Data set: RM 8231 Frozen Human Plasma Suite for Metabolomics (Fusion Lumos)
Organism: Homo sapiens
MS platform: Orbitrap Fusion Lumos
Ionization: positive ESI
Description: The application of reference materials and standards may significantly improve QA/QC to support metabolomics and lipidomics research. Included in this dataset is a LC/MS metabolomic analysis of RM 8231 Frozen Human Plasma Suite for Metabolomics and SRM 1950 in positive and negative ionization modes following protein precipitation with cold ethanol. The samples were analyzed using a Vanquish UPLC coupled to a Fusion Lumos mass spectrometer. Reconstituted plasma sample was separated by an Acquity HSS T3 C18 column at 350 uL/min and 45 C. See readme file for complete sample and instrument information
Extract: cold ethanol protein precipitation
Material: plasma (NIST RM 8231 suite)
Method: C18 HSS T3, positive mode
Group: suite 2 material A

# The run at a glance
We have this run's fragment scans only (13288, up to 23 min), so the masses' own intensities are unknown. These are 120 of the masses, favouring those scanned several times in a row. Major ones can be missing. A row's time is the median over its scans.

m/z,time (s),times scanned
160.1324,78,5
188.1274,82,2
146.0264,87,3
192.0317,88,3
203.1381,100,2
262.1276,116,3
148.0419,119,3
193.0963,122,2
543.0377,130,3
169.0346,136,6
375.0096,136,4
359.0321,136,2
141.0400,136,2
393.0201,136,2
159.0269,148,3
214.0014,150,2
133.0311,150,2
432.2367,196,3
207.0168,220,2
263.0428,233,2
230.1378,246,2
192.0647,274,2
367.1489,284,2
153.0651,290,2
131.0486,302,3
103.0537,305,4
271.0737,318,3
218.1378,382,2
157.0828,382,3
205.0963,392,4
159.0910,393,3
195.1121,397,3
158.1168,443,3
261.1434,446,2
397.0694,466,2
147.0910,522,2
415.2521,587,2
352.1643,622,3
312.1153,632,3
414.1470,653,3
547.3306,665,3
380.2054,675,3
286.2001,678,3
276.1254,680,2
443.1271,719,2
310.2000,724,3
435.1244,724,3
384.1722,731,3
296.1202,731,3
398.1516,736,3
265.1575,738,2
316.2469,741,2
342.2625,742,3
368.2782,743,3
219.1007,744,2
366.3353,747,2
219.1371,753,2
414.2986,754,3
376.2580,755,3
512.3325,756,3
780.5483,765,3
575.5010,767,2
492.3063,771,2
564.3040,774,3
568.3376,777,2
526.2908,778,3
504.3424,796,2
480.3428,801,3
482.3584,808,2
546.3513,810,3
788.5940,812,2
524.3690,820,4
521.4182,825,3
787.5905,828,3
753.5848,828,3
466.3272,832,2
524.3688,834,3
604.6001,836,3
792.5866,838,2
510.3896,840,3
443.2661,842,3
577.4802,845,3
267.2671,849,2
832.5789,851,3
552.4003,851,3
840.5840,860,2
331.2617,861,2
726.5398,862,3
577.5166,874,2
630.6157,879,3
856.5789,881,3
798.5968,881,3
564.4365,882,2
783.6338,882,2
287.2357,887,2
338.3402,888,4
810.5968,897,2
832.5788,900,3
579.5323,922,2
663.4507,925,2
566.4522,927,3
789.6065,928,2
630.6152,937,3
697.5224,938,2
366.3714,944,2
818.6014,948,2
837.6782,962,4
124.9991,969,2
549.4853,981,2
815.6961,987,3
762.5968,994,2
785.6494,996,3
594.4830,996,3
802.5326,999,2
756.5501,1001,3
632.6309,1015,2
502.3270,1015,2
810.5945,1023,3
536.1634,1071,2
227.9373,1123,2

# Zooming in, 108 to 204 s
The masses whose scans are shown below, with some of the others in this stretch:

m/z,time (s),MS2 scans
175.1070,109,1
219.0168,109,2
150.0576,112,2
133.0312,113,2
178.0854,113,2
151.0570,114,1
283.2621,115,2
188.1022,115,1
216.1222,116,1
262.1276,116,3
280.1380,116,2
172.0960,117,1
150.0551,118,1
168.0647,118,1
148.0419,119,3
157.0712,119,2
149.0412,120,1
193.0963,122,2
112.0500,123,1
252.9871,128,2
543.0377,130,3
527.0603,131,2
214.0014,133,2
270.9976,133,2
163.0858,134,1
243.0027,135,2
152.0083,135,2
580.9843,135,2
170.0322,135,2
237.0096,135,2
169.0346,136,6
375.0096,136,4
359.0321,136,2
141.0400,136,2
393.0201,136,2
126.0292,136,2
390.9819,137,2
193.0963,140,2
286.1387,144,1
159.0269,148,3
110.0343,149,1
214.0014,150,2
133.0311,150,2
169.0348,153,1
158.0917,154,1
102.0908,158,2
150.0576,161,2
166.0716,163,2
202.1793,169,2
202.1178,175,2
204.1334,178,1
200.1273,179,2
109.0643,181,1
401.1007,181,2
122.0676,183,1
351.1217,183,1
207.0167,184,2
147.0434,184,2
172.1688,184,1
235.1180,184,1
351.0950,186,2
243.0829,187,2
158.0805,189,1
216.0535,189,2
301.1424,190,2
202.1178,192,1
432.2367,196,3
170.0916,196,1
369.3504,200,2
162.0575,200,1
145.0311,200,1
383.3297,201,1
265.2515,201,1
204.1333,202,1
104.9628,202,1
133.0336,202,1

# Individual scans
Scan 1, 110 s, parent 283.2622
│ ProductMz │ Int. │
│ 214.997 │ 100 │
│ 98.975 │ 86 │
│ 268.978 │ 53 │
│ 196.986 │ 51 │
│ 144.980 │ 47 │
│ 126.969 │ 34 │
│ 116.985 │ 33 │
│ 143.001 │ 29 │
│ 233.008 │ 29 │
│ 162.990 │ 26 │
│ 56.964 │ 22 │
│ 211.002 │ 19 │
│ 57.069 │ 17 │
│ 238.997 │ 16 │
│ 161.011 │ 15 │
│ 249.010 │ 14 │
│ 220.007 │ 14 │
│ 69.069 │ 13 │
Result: Ion formula C18H35O2+; adduct and structure open. A better scan would help confirm this. Some main peaks are unassigned, so the spectrum may be mixed.

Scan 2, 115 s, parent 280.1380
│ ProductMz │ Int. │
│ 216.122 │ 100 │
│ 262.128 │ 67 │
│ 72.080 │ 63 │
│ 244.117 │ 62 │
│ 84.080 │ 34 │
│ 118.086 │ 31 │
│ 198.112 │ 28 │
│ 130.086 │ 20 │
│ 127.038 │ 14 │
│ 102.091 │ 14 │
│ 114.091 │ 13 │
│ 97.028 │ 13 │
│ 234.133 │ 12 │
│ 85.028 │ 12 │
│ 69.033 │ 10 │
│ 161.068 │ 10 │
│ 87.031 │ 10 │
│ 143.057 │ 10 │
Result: Ion C11H22NO7+, likely [M+H]+ of C11H21NO7; structure open. Likely class: Carboxylic acids and derivatives.
Annotated peaks:
244.117 = C11H18NO5+ (loss of 2 H2O)
234.133 = C10H20NO5+ (loss of CH2O2)
216.122 = C10H18NO4+ (loss of CH2O2 + H2O)
198.112 = C10H16NO3+
130.086 = C6H12NO2+ (loss of C5H10O5)
127.038 = C6H7O3+
118.086 = C5H12NO2+ (loss of C6H10O5)
114.091 = C6H12NO+ (loss of C5H10O6)
102.091 = C5H12NO+ (loss of C6H10O6)
97.028 = C5H5O2+
85.028 = C4H5O2+ (loss of C7H17NO5)
84.080 = C5H10N+ (loss of C6H12O7)
72.080 = C4H10N+
69.033 = C4H5O+
Chance of each structure for C11H21NO7 [M+H]+:
CC(C)C(NCC(=O)C(O)C(O)C(O)CO)C(=O)O: 22%
N-(1-Deoxy-1-fructosyl)valine, CC(C)C(NCC1(O)OC(CO)C(O)C1O)C(=O)O: 20%
N-(1-deoxy-fructopyranos-1-yl)-valine betaine, CC(C)C(NCC1(O)OCC(O)C(O)C1O)C(=O)O: 19%
CC(C)C(NC(C=O)C(O)C(O)C(O)CO)C(=O)O: 8%
something else: 31%

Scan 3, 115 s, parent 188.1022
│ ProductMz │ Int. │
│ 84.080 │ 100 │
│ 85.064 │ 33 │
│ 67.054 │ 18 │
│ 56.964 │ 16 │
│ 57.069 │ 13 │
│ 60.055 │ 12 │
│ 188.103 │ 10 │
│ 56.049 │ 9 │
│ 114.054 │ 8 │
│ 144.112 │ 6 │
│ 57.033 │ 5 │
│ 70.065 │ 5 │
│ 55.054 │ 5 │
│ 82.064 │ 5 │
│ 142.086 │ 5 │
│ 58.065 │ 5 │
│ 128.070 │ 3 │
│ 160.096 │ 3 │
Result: Ion formula C7H14N3O3+; adduct and structure open.
Annotated peaks:
188.103 = precursor
144.112 = C6H14N3O+ (loss of CO2)
114.054 = C5H8NO2+ (loss of C2H6N2O)
85.064 = C5H9O+ (loss of C2H5N3O2)
84.080 = C5H10N+ (loss of C2H4N2O3)
82.064 = C5H8N+ (loss of C2H6N2O3)
70.065 = C4H8N+ (loss of C3H6N2O3)
67.054 = C5H7+ (loss of C2H7N3O3)
58.065 = C3H8N+ (loss of C4H6N2O3)
57.069 = C4H9+ (loss of C3H5N3O3)
57.033 = C3H5O+ (loss of C4H9N3O2)
56.049 = C3H6N+ (loss of C4H8N2O3)
55.054 = C4H7+ (loss of C3H7N3O3)

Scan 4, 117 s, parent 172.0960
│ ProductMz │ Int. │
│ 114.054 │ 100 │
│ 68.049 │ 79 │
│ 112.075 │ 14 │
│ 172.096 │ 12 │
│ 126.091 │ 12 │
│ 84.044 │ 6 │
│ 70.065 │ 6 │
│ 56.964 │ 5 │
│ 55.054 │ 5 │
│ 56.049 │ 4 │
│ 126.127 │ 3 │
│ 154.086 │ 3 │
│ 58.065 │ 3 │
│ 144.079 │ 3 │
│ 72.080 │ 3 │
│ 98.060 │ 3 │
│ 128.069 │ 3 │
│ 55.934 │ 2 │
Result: Ion C8H14NO3+, likely [M+H]+ of C8H13NO3; structure open.
Annotated peaks:
172.096 = precursor
126.091 = C7H12NO+ (loss of CH2O2)
114.054 = C5H8NO2+ (loss of C3H6O)
112.075 = C6H10NO+ (loss of C2H4O2)
84.044 = C4H6NO+ (loss of C4H8O2)
70.065 = C4H8N+ (loss of C4H6O3)
68.049 = C4H6N+ (loss of C4H8O3)
55.054 = C4H7+ (loss of C4H7NO3)

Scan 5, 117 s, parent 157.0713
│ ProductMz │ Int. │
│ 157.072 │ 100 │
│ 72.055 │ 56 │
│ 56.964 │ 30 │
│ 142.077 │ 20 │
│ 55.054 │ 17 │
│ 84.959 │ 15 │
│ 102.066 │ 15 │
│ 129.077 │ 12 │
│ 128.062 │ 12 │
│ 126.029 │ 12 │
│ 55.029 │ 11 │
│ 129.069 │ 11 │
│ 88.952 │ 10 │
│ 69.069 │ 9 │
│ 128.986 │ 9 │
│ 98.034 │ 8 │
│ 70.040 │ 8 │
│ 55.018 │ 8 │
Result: Ion formula C5H9N4O2+; adduct and structure open. May be an in-source fragment.
Annotated peaks:
157.072 = precursor
129.077 = C4H9N4O+ (loss of CO)
126.029 = C4H4N3O2+ (loss of CH5N)
102.066 = C3H8N3O+ (loss of C2HNO)
98.034 = C3H4N3O+ (loss of C2H5NO)
55.029 = C2H3N2+ (loss of C3H6N2O2)
55.018 = C3H3O+ (loss of C2H6N4O)

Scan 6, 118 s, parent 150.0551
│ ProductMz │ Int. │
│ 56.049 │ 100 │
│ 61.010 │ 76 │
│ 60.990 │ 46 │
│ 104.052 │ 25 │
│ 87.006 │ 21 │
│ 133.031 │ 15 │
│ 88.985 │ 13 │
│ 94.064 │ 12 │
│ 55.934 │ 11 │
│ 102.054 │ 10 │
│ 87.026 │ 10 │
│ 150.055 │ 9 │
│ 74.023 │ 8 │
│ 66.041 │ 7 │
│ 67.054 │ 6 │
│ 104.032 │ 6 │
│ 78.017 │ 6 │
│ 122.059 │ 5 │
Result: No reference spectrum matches. No formula scored well. Low-mass fragments fit 122.059 C7H8NO+, 94.064 C6H8N+, 67.054 C5H7+, 56.049 C3H6N+.

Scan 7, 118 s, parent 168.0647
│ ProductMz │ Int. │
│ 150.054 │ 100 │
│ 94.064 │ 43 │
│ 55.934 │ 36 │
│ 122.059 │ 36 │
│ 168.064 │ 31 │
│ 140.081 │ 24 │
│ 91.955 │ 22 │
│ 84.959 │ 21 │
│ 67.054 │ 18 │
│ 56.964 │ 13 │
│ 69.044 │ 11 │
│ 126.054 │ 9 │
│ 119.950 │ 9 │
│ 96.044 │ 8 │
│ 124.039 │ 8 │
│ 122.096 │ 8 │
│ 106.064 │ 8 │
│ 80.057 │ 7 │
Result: Ion formula C8H10NO3+; adduct and structure open.
Annotated peaks:
168.064 = precursor
150.054 = C8H8NO2+ (loss of H2O)
126.054 = C6H8NO2+ (loss of C2H2O)
124.039 = C6H6NO2+ (loss of C2H4O)
122.059 = C7H8NO+ (loss of CH2O2)
106.064 = C7H8N+ (loss of CH2O3)
96.044 = C5H6NO+ (loss of C3H4O2)
94.064 = C6H8N+ (loss of C2H2O3)
67.054 = C5H7+ (loss of C3H3NO3)

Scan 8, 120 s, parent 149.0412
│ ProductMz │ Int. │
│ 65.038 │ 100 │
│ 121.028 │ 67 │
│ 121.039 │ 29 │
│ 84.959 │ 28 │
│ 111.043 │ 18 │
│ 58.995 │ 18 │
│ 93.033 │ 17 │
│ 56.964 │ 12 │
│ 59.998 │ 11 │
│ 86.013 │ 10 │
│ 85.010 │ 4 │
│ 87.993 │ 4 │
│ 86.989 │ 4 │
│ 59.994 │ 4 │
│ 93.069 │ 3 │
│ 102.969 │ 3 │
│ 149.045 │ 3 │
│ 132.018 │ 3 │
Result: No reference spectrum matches. No formula scored well. Low-mass fragments fit 65.038 C5H5+.

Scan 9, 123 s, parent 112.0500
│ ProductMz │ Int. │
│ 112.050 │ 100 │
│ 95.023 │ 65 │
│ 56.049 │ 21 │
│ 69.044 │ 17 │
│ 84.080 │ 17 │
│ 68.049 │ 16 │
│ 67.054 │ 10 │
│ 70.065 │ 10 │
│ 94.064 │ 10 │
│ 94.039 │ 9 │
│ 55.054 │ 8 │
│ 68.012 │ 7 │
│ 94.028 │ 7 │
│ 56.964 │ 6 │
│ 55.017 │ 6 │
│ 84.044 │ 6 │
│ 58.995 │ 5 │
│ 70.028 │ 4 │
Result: Ion formula C4H6N3O+; adduct and structure open. Likely class: Diazines. May be an in-source fragment.
Annotated peaks:
112.050 = precursor
95.023 = C4H3N2O+ (loss of NH3)
94.039 = C4H4N3+ (loss of H2O)
70.028 = C3H4NO+ (loss of CH2N2)
69.044 = C3H5N2+ (loss of HNCO)
68.012 = C3H2NO+ (loss of CH4N2)
56.049 = C3H6N+ (loss of CN2O)
55.017 = C3H3O+ (loss of CH3N3)

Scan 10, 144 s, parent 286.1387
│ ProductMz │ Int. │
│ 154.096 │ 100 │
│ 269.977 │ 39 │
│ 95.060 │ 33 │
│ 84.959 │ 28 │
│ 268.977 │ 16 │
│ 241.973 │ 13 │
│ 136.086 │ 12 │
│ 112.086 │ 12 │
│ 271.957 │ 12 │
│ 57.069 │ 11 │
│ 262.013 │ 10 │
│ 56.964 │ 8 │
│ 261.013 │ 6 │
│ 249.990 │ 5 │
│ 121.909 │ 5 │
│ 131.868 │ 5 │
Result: Ion C12H20N3O5+, likely [M+H]+ of C12H19N3O5; structure open. A better scan would help confirm this.
Annotated peaks:
154.096 = C7H12N3O+ (loss of C5H8O4)
136.086 = C7H10N3+ (loss of C5H10O5)
112.086 = C5H10N3+ (loss of C7H10O5)
95.060 = C5H7N2+ (loss of C7H13NO5)
57.069 = C4H9+
Chance of each structure for C12H19N3O5 [M+H]+:
CC(=O)NCCc1cn(C2OC(CO)C(O)C2O)cn1 (in silico): 18%
something else: 82%

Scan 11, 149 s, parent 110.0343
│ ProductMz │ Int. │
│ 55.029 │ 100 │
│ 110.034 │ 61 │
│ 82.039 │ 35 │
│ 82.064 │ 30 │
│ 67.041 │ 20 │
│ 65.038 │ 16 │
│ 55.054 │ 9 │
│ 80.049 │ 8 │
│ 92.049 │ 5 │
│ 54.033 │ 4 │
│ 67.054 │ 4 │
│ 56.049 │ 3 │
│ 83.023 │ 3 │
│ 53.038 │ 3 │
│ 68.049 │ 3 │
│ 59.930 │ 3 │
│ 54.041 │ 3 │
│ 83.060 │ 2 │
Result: Ion C4H4N3O+, likely [M+H]+ of C4H3N3O; structure open.
Annotated peaks:
110.034 = precursor
82.039 = C3H4N3+ (loss of CO)
55.029 = C2H3N2+ (loss of C2HNO)
54.033 = C3H4N+ (loss of CN2O)

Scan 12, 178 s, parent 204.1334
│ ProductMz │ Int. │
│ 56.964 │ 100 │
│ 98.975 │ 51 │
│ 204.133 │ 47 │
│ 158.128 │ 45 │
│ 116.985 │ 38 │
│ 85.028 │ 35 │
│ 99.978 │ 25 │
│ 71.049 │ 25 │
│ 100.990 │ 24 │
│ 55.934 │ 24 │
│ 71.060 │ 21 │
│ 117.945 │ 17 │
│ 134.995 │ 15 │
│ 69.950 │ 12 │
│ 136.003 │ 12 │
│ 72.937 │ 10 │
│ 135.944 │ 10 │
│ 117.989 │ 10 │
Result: Ion formula C8H18N3O3+; adduct and structure open. A better scan would help confirm this. Some main peaks are unassigned, so the spectrum may be mixed.

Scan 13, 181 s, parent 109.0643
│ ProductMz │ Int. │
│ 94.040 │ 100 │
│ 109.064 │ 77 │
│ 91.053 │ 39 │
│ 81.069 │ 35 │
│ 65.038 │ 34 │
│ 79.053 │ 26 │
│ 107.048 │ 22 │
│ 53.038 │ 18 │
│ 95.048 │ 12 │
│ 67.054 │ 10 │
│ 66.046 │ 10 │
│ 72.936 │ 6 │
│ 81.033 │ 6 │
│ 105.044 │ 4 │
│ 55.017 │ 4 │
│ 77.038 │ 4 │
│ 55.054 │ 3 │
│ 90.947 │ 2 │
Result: Ion C7H9O+, likely [M+H]+ of C7H8O; structure open.
Annotated peaks:
109.064 = precursor
95.048 = C6H7O+ (loss of CH2)
94.040 = C6H6O+•
91.053 = C7H7+ (loss of H2O)
81.069 = C6H9+ (loss of CO)
81.033 = C5H5O+ (loss of C2H4)
79.053 = C6H7+ (loss of CH2O)
77.038 = C6H5+ (loss of CH4O)
67.054 = C5H7+ (loss of C2H2O)
65.038 = C5H5+ (loss of C2H4O)
55.017 = C3H3O+ (loss of C4H6)
53.038 = C4H5+ (loss of C3H4O)
Chance of each structure for C7H8O [M+H]+:
4-methylcyclohexa-2,5-dien-1-one, CC1C=CC(=O)C=C1: 8%
Cc1cccc(O)c1: 6%
O-Cresol, Cc1ccccc1O: 5%
something else: 81%

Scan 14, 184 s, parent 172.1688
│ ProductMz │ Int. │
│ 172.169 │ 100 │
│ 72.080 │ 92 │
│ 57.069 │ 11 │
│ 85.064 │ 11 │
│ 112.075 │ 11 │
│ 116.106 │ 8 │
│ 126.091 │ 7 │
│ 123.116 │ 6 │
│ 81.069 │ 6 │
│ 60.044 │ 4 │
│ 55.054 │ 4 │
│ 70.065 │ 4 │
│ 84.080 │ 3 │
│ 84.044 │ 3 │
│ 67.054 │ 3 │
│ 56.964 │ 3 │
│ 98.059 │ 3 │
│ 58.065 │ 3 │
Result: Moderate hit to 1,2,2,6,6-Pentamethylpiperidin-4-ol, CN1C(C)(C)CC(O)CC1(C)C; C10H21NO as [M+H]+. The formula is firmer than the structure.
Annotated peaks:
172.169 = precursor
123.116 = C9H15+
116.106 = C6H14NO+ (loss of C4H8)
85.064 = C5H9O+ (loss of C5H13N)
81.069 = C6H9+
72.080 = C4H10N+ (loss of C6H12O)
67.054 = C5H7+
60.044 = C2H6NO+ (loss of C8H16)
58.065 = C3H8N+ (loss of C7H14O)
57.069 = C4H9+ (loss of C6H13NO)

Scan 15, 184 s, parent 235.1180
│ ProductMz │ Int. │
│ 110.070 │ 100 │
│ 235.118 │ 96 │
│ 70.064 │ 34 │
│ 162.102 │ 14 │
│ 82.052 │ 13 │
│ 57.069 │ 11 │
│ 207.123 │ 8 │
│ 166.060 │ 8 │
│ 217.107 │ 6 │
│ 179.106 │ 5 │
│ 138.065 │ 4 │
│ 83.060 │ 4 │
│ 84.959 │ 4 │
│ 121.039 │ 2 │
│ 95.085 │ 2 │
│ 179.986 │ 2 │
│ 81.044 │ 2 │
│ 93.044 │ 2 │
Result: [M+H]+ of Cyclo(his-pro) (C11H14N4O2); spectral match. O=C1NC(Cc2cnc[nH]2)C(=O)N2CCCC12.
Annotated peaks:
235.118 = precursor
217.107 = C11H13N4O+ (loss of H2O)
207.123 = C10H15N4O+ (loss of CO)
166.060 = C7H8N3O2+ (loss of C4H7N)
162.102 = C9H12N3+ (loss of C2H3NO2)
138.065 = C6H8N3O+ (loss of C5H7NO)
121.039 = C6H5N2O+ (loss of C5H10N2O)
110.070 = C5H8N3+ (loss of C6H7NO2)
93.044 = C5H5N2+ (loss of C6H10N2O2)
83.060 = C4H7N2+ (loss of C7H8N2O2)
81.044 = C4H5N2+ (loss of C7H10N2O2)
70.064 = C4H8N+ (loss of C7H7N3O2)

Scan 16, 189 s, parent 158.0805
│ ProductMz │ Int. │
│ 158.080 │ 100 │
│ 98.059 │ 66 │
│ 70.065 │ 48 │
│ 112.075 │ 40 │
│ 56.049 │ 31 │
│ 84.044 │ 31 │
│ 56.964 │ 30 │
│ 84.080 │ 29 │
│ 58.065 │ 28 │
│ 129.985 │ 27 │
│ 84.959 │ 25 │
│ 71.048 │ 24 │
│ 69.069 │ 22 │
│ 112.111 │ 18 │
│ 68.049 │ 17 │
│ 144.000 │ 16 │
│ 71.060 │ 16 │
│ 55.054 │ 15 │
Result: Ion formula C7H12NO3+; adduct and structure open.
Annotated peaks:
158.080 = precursor
112.075 = C6H10NO+ (loss of CH2O2)
98.059 = C5H8NO+ (loss of C2H4O2)
84.080 = C5H10N+ (loss of C2H2O3)
84.044 = C4H6NO+ (loss of C3H6O2)
71.048 = C4H7O+ (loss of C3H5NO2)
70.065 = C4H8N+ (loss of C3H4O3)
69.069 = C5H9+ (loss of C2H3NO3)
68.049 = C4H6N+ (loss of C3H6O3)
58.065 = C3H8N+ (loss of C4H4O3)
56.049 = C3H6N+ (loss of C4H6O3)
55.054 = C4H7+ (loss of C3H5NO3)

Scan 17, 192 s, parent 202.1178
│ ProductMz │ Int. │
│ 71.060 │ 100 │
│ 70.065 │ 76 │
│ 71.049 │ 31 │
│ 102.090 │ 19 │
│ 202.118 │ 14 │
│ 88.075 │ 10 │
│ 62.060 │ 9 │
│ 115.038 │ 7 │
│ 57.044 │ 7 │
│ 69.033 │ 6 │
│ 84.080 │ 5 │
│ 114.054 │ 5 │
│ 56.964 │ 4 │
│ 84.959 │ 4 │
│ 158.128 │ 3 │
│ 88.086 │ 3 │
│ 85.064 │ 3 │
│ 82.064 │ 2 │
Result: Ion formula C8H16N3O3+; adduct and structure open. Likely class: Carboxylic acids and derivatives.
Annotated peaks:
202.118 = precursor
115.038 = C5H7O3+ (loss of C3H9N3)
114.054 = C5H8NO2+ (loss of C3H8N2O)
102.090 = C5H12NO+ (loss of C3H4N2O2)
88.075 = C4H10NO+ (loss of C4H6N2O2)
84.080 = C5H10N+ (loss of C3H6N2O3)
71.060 = C3H7N2+ (loss of C5H9NO3)
71.049 = C4H7O+ (loss of C4H9N3O2)
70.065 = C4H8N+ (loss of C4H8N2O3)
69.033 = C4H5O+ (loss of C4H11N3O2)
62.060 = C2H8NO+ (loss of C6H8N2O2)
57.044 = C2H5N2+ (loss of C6H11NO3)
Chance of each structure for C8H15N3O3 [M+H]+:
2-Oxo-5-(3,3-dimethylguanidine-1-yl)pentanoic acid, CN(C)C(N)=NCCCC(=O)C(=O)O: 32%
5-(3,3'-dimethylguanidino)-2-oxopentanoate, CN=C(NC)NCCCC(=O)C(=O)O: 30%
something else: 38%

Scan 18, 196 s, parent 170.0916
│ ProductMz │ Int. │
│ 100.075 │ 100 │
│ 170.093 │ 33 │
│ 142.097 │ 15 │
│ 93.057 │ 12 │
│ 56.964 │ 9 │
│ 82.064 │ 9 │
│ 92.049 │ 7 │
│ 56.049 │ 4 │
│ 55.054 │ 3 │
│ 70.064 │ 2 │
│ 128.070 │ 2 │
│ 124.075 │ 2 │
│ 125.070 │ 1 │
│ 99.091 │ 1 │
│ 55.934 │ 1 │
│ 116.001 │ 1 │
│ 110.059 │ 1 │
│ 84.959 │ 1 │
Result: Ion C7H12N3O2+, likely [M+H]+ of C7H11N3O2; structure open.
Annotated peaks:
170.093 = precursor
142.097 = C6H12N3O+ (loss of CO)
100.075 = C5H10NO+ (loss of C2H2N2O)
93.057 = C6H7N+•
92.049 = C6H6N+ (loss of CH6N2O2)
82.064 = C5H8N+ (loss of C2H4N2O2)
56.049 = C3H6N+ (loss of C4H6N2O2)
Chance of each structure for C7H11N3O2 [M+H]+:
COC1CC2C(=O)N=C(N)N2C1: 46%
something else: 54%

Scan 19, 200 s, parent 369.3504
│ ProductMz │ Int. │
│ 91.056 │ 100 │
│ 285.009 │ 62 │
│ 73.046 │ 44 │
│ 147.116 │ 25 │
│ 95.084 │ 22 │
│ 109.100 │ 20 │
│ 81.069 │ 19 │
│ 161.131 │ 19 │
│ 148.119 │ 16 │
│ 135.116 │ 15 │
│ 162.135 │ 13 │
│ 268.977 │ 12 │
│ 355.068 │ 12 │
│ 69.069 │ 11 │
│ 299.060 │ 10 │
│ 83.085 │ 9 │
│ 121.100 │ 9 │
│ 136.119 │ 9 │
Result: Ion formula C27H45+; adduct and structure open. A better scan would help confirm this. Some main peaks are unassigned, so the spectrum may be mixed.

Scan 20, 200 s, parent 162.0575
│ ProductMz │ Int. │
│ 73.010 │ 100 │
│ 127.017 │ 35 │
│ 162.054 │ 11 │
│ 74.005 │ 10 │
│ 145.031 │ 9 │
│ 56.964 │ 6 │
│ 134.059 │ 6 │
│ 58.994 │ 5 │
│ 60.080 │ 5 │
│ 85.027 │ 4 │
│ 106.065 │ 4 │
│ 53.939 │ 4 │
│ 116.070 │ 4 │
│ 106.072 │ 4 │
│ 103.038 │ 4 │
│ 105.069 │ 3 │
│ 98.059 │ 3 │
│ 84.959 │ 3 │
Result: Ion formula C6H12NO2S+; adduct and structure open. Likely class: Carboxylic acids and derivatives.
Annotated peaks:
145.031 = C6H9O2S+ (loss of NH3)
85.027 = C4H5O2+ (loss of C2H7NS)
74.005 = C2H4NS+ (loss of C4H8O2)
73.010 = C3H5S+ (loss of C3H7NO2)
60.080 = C3H10N+ (loss of C3H2O2S)
58.994 = C2H3S+ (loss of C4H9NO2)

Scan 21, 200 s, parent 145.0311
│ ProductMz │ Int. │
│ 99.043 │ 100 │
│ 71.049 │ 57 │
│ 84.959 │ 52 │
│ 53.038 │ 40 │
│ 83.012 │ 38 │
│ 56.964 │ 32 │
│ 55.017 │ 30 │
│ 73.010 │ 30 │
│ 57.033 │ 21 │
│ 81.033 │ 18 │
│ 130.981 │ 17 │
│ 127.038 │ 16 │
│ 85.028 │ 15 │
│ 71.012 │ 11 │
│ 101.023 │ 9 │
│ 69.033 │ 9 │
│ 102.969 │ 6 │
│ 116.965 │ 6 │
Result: Ion formula C6H9O2S+; adduct and structure open. Another ion of the same compound would help confirm this.
Annotated peaks:
99.043 = C5H7O2+ (loss of CH2S)
85.028 = C4H5O2+ (loss of C2H4S)
83.012 = C4H3O2+ (loss of C2H6S)
81.033 = C5H5O+ (loss of CH4OS)
73.010 = C3H5S+ (loss of C3H4O2)
71.049 = C4H7O+ (loss of C2H2OS)
71.012 = C3H3O2+ (loss of C3H6S)
69.033 = C4H5O+ (loss of C2H4OS)
57.033 = C3H5O+ (loss of C3H4OS)
55.017 = C3H3O+ (loss of C3H6OS)
53.038 = C4H5+ (loss of C2H4O2S)

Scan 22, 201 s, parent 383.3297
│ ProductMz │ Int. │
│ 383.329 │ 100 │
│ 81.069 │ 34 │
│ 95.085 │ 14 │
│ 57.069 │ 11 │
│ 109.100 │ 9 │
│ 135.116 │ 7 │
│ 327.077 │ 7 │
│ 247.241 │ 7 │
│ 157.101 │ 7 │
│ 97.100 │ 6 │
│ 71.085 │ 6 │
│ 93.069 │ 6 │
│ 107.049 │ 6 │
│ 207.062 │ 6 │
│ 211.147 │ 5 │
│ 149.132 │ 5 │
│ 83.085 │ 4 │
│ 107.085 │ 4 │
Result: Tentatively 3,5-cholestadien-7-one, CC(C)CCCC(C)C1CCC2C3C(=O)C=C4C=CCCC4(C)C3CCC12C or a related isomer (C27H42O, [M+H]+).
Annotated peaks:
383.329 = precursor
211.147 = C16H19+ (loss of C11H24O)
157.101 = C12H13+
149.132 = C11H17+
135.116 = C10H15+
109.100 = C8H13+
107.085 = C8H11+
107.049 = C7H7O+
97.100 = C7H13+
95.085 = C7H11+
93.069 = C7H9+
83.085 = C6H11+
81.069 = C6H9+
71.085 = C5H11+
57.069 = C4H9+
Chance of each structure for C27H42O [M+H]+:
3,5-cholestadien-7-one, CC(C)CCCC(C)C1CCC2C3C(=O)C=C4C=CCCC4(C)C3CCC12C: 41%
CC(C)CCCC(C)C1CCC2C3=CC=C4CC(=O)CCC4(C)C3CCC21C: 20%
CC(C)CCCC(C)C1CCC2C3=CC(=O)C4CC=CCC4(C)C3CCC21C: 6%
something else: 33%

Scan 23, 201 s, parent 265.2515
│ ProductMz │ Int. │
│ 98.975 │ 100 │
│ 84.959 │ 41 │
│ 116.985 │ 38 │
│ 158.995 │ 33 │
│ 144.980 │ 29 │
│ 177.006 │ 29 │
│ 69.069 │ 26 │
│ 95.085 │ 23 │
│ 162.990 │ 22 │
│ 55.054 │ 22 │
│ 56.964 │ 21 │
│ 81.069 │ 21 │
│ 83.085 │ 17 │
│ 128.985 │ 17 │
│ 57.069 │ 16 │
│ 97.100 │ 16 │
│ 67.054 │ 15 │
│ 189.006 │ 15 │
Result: Ion formula C18H33O+; adduct and structure open. Some main peaks are unassigned, so the spectrum may be mixed.

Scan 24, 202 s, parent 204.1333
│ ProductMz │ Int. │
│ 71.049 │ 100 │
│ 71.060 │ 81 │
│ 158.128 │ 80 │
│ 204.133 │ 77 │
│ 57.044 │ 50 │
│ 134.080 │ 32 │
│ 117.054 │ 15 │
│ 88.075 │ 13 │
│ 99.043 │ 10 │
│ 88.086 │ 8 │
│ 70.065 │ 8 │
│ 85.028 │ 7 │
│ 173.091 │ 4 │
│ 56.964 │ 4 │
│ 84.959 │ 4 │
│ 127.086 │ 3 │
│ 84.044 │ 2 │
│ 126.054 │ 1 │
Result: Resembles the [M+H]+ spectrum of Symmetric dimethylarginine (CN=C(NC)NCCCC(N)C(=O)O, m/z 203.1503); the precursor differs by +O -HN. Formula C8H17N3O3, [M+H]+. The link is tentative.
Annotated peaks:
204.133 = precursor
173.091 = C7H13N2O3+ (loss of CH5N)
158.128 = C7H16N3O+ (loss of CH2O2)
134.080 = C5H12NO3+ (loss of C3H6N2)
127.086 = C6H11N2O+ (loss of C2H7NO2)
117.054 = C5H9O3+ (loss of C3H9N3)
88.086 = C3H10N3+ (loss of C5H8O3)
88.075 = C4H10NO+ (loss of C4H8N2O2)
71.060 = C3H7N2+ (loss of C5H11NO3)
71.049 = C4H7O+ (loss of C4H11N3O2)
70.065 = C4H8N+ (loss of C4H10N2O3)
57.044 = C2H5N2+ (loss of C6H13NO3)

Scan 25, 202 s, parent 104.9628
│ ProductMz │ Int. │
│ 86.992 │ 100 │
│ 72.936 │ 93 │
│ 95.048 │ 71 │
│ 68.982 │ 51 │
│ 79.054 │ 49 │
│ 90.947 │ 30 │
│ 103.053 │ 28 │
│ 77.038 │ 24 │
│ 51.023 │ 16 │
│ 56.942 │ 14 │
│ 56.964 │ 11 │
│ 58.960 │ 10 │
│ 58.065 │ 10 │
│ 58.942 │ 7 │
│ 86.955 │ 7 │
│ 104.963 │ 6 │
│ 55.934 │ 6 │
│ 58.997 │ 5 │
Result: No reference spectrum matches. No formula scored well. Neutral losses: CH4O to 72.936.

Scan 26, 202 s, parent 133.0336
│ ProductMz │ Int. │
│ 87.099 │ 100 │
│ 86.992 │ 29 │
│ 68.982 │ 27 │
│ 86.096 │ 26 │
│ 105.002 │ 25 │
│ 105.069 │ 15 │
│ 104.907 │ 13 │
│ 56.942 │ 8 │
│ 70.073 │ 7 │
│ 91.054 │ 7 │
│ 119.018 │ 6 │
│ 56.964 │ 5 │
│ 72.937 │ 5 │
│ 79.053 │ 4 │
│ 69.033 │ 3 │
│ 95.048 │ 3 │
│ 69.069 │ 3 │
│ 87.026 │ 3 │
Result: Likely magnesium adduct ion: MgC3H9O4+. A better scan would help confirm this.

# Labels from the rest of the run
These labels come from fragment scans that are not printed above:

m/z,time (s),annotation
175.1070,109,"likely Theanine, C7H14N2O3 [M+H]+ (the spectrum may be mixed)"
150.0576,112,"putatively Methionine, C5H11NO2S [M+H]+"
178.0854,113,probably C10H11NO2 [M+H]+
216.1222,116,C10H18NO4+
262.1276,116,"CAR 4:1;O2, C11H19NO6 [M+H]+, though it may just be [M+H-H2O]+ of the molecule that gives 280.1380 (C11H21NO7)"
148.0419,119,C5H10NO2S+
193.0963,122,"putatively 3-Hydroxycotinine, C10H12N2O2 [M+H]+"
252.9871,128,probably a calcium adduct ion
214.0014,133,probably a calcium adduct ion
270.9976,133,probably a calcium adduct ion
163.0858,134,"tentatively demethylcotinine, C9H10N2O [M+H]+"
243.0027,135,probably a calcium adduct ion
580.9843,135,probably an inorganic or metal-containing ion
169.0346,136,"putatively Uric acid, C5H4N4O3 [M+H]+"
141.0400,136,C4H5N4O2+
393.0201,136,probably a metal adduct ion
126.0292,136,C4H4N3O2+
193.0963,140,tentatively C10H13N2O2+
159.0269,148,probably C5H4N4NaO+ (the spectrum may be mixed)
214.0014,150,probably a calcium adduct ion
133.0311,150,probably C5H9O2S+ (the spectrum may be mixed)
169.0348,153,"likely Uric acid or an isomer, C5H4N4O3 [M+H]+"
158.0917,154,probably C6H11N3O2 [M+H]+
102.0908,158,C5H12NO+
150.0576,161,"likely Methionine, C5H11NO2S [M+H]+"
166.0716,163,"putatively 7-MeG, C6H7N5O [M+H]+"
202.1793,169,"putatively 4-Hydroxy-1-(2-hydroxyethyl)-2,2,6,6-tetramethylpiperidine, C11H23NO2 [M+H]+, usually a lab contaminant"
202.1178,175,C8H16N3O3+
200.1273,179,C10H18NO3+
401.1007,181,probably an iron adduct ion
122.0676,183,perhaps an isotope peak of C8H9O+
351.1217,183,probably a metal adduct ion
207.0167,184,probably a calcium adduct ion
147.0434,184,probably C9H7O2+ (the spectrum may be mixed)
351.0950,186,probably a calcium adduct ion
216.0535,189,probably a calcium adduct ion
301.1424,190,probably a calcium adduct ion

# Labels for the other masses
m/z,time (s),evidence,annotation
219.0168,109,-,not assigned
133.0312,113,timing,probably [M+H-NH3]+ of the molecule that gives 150.0576 (putatively Methionine)
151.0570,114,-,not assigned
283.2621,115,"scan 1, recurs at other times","probably C18H35O2+ (the spectrum may be mixed) (perhaps background, or a peak's tail)"
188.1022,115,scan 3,C7H14N3O3+
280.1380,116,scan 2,probably C11H21NO7 [M+H]+
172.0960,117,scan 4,probably C8H13NO3 [M+H]+
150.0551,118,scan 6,not assigned
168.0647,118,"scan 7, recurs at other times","C8H10NO3+ (perhaps background, or a peak's tail)"
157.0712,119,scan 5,C5H9N4O2+
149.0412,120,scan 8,not assigned
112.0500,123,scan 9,C4H6N3O+
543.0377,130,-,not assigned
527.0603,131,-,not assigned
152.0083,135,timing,probably [M+H-NH3]+ of the molecule that gives 169.0346 (putatively Uric acid)
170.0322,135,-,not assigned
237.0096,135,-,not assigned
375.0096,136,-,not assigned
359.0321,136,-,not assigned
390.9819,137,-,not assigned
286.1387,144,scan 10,probably C12H19N3O5 [M+H]+
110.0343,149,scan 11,probably C4H3N3O [M+H]+
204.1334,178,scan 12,probably C8H18N3O3+ (the spectrum may be mixed)
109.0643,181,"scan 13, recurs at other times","probably C7H8O [M+H]+ (perhaps background, or a peak's tail)"
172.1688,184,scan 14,"tentatively 1,2,2,6,6-Pentamethylpiperidin-4-ol or an isomer, C10H21NO [M+H]+, usually a lab contaminant"
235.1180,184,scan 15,"putatively Cyclo(his-pro), C11H14N4O2 [M+H]+"
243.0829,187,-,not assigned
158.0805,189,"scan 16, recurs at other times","C7H12NO3+ (perhaps background, or a peak's tail)"
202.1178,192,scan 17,C8H16N3O3+
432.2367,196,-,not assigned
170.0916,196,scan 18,probably C7H11N3O2 [M+H]+
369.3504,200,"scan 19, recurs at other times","probably C27H45+ (the spectrum may be mixed) (perhaps background, or a peak's tail)"
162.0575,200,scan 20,C6H12NO2S+
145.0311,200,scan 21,probably C6H9O2S+
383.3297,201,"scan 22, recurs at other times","tentatively 3,5-cholestadien-7-one or an isomer, C27H42O [M+H]+ (perhaps background, or a peak's tail)"
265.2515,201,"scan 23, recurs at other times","probably C18H33O+ (the spectrum may be mixed) (perhaps background, or a peak's tail)"
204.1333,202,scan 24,probably C8H17N3O3 [M+H]+
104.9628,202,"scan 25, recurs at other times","not assigned (perhaps background, or a peak's tail)"
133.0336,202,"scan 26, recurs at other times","probably a magnesium adduct ion (perhaps background, or a peak's tail)"

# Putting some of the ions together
- At 112 s, 2 masses probably come from one molecule, putatively Methionine (C5H11NO2S): 150.0576 [M+H]+ and 133.0312 [M+H-NH3]+.
- At 136 s, 2 masses probably come from one molecule, putatively Uric acid (C5H4N4O3): 169.0346 [M+H]+ and 152.0083 [M+H-NH3]+.